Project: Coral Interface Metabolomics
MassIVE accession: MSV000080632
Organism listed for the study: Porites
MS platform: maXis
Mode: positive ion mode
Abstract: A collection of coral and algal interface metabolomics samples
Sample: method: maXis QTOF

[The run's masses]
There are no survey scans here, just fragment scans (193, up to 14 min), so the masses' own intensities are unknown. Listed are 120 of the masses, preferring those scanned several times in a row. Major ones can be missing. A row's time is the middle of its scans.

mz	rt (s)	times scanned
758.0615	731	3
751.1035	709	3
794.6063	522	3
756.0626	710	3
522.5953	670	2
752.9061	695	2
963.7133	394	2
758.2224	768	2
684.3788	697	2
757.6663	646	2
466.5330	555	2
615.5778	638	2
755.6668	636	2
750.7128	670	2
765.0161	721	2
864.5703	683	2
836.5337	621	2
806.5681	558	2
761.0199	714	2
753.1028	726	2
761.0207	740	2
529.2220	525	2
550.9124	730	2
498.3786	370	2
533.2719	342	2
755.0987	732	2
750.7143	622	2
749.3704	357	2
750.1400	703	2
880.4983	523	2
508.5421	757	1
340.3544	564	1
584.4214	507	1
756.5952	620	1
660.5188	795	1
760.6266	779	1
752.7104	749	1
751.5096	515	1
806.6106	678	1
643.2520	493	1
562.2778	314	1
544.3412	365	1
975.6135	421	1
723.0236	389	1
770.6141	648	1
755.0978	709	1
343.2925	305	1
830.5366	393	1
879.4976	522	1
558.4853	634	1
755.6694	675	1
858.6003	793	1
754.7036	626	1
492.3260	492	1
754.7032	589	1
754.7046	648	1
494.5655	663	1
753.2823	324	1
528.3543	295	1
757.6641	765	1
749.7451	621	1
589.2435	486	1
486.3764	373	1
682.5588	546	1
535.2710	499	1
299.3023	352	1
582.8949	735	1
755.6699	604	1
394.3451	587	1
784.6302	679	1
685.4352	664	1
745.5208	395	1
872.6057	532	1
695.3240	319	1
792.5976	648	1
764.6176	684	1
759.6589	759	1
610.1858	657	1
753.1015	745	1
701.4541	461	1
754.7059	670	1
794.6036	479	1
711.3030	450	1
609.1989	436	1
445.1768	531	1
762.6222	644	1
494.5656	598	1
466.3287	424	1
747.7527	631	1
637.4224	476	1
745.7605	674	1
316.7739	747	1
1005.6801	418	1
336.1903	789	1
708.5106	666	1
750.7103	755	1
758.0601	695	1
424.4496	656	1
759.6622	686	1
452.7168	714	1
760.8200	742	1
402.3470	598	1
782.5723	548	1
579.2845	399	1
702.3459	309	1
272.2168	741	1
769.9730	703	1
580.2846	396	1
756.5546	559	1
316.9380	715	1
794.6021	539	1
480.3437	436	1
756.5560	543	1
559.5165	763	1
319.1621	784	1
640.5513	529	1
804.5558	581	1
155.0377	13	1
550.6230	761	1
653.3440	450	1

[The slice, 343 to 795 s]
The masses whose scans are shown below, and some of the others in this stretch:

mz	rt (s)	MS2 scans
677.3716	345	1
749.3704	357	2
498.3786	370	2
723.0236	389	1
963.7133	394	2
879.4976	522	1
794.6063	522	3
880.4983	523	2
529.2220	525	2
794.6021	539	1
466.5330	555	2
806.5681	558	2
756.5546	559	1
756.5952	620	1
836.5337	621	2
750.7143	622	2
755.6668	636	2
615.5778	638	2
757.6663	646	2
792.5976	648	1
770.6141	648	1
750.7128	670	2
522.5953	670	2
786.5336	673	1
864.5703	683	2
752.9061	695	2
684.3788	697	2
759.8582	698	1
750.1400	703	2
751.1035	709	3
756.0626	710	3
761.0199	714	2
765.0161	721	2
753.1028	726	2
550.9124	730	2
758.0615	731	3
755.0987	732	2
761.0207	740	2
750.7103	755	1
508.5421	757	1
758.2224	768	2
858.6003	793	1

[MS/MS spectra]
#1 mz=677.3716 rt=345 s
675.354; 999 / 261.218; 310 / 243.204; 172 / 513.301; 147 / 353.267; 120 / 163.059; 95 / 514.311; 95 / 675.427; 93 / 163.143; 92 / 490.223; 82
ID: Mass differences fit C12H20O10 to 353.267. Small ions: 163.143 C7H19N2O2+. Formula: undetermined. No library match.

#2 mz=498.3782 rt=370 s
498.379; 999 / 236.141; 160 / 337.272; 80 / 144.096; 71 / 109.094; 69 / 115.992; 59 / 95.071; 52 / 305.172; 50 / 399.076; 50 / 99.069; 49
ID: Best ion formula, uncertain: C28H52NO6+. This scan alone may not settle the call.

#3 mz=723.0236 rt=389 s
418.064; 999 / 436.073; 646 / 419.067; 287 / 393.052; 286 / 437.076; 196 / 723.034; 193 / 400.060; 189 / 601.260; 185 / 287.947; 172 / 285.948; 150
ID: Formula: undetermined. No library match.

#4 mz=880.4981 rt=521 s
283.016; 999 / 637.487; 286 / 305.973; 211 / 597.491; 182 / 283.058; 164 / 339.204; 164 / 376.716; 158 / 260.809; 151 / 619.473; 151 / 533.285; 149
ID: A weak lead: PI 36:5, C45H77O13P, [M+Na]+. What was isolated is the M+1 isotope of that ion. (p = 0.65)

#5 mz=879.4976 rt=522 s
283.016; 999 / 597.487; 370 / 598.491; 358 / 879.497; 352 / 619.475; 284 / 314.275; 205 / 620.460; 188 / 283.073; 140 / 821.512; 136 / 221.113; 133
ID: Likely the lipid PI 36:5 (C45H77O13P, [M+Na]+). (p = 0.75).
Fragment ions:
- 598.491: C37H67NaO4+•
- 879.497: precursor

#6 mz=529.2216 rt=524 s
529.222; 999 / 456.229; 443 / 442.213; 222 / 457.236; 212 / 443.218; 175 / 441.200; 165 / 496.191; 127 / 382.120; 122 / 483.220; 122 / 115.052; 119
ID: Formula: undetermined. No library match.

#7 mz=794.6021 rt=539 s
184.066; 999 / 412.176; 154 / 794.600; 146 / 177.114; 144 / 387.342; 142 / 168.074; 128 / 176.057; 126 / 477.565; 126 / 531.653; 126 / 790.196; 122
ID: Best ion formula, uncertain: C46H85NO7P+. This scan alone may not settle the call.

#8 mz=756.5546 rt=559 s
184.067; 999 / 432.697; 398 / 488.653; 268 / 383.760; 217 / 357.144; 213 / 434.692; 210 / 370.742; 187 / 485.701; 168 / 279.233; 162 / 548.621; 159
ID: Best ion formula, uncertain: C42H79NO8P+. Some main peaks are unassigned, so the spectrum may be mixed.

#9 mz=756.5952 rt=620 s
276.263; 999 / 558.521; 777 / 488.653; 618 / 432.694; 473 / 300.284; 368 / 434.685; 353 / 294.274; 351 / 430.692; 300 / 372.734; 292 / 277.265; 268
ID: Best ion formula, uncertain: C43H82NO9+. Some main peaks are unassigned, so the spectrum may be mixed.

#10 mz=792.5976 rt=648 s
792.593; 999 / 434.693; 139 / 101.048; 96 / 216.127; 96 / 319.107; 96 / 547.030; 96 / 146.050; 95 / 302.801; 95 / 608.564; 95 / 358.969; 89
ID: Best ion formula, uncertain: C44H83NNaO9+. This ion alone may not settle the call.

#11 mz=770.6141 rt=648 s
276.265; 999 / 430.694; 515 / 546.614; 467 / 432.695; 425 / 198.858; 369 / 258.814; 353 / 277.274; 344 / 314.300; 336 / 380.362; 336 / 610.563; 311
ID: Best ion formula, uncertain: C44H84NO9+. Some main peaks are unassigned, so the spectrum may be mixed.

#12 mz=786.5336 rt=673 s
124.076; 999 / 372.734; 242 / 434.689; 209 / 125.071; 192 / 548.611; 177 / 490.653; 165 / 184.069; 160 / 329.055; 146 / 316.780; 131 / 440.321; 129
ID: Small ions: 125.071 C6H9N2O+, 124.076 C7H10NO+. Formula: undetermined. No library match.

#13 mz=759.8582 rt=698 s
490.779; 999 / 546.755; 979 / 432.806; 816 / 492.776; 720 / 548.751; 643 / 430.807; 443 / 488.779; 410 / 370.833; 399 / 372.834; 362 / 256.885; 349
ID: Formula candidates: C17H18BrCl2KNO21+, score 0.63. If right, neutral C17H18BrCl2NO21, [M+K]+. If C17H18BrCl2KNO21+: assigned product ions: 546.755 C7H3BrCl2KO17+, 490.779 C9H3BrCl2KO12+, 370.833 C4H7BrCl2KO8+. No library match.

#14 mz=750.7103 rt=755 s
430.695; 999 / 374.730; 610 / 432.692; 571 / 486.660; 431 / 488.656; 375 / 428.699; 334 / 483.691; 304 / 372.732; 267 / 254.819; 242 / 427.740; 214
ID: Formula: undetermined. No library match.

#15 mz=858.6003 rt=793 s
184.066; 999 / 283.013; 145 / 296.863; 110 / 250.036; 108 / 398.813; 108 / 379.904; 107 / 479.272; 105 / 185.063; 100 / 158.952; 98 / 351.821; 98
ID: Best ion formula, uncertain: C50H85NO8P+. (p = 0.58)

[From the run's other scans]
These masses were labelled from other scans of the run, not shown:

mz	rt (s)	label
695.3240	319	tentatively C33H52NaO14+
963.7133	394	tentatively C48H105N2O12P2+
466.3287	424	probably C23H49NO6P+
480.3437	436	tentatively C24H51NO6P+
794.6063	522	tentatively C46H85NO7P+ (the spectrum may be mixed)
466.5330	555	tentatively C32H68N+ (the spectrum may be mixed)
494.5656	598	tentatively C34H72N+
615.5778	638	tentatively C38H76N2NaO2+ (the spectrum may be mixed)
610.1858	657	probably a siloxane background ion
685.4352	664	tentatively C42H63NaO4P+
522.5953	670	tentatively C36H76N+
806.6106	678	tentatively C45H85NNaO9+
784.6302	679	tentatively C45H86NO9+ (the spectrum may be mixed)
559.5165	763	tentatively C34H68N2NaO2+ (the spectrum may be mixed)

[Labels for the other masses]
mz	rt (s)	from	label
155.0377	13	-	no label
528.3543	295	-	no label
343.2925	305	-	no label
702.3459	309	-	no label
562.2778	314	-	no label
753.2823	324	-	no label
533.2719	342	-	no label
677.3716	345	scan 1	no label
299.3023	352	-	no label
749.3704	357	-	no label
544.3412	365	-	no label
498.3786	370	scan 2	tentatively C28H52NO6+
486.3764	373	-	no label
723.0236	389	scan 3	no label
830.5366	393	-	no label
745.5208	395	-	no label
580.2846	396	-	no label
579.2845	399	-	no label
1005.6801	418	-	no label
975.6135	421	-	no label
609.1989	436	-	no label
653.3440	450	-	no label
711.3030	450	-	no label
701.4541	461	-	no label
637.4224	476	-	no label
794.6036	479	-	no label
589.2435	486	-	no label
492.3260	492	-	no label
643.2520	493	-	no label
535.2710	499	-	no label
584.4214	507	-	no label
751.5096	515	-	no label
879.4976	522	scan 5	likely PI 36:5, C45H77O13P [M+Na]+
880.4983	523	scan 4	perhaps an isotope peak of C45H77NaO13P+
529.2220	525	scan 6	no label
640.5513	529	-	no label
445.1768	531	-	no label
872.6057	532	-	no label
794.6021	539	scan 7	tentatively C46H85NO7P+
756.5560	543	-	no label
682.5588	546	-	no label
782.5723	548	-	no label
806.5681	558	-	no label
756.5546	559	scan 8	tentatively C42H79NO8P+ (the spectrum may be mixed)
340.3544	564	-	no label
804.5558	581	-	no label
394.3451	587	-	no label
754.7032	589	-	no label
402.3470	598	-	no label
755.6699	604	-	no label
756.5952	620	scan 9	tentatively C43H82NO9+ (the spectrum may be mixed)
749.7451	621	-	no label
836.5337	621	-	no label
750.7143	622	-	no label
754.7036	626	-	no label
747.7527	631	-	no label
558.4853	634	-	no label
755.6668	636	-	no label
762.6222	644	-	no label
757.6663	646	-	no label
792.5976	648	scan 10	tentatively C44H83NNaO9+
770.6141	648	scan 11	tentatively C44H84NO9+ (the spectrum may be mixed)
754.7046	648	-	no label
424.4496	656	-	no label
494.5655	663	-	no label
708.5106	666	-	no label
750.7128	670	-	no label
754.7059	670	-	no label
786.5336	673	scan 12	no label
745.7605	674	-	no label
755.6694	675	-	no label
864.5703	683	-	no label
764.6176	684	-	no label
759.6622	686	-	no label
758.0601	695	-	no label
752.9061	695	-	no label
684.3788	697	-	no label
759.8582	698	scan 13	no label
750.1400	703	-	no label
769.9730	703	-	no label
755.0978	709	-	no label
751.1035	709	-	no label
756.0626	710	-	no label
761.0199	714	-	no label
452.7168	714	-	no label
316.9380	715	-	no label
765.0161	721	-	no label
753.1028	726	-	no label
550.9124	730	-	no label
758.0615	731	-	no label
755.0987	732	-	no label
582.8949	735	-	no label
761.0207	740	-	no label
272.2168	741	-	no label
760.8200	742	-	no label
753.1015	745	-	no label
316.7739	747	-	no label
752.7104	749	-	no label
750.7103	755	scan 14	no label
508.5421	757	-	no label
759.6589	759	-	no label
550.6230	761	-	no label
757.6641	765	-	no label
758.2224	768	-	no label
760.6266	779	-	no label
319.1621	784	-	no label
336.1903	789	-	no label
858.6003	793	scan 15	tentatively C50H85NO8P+
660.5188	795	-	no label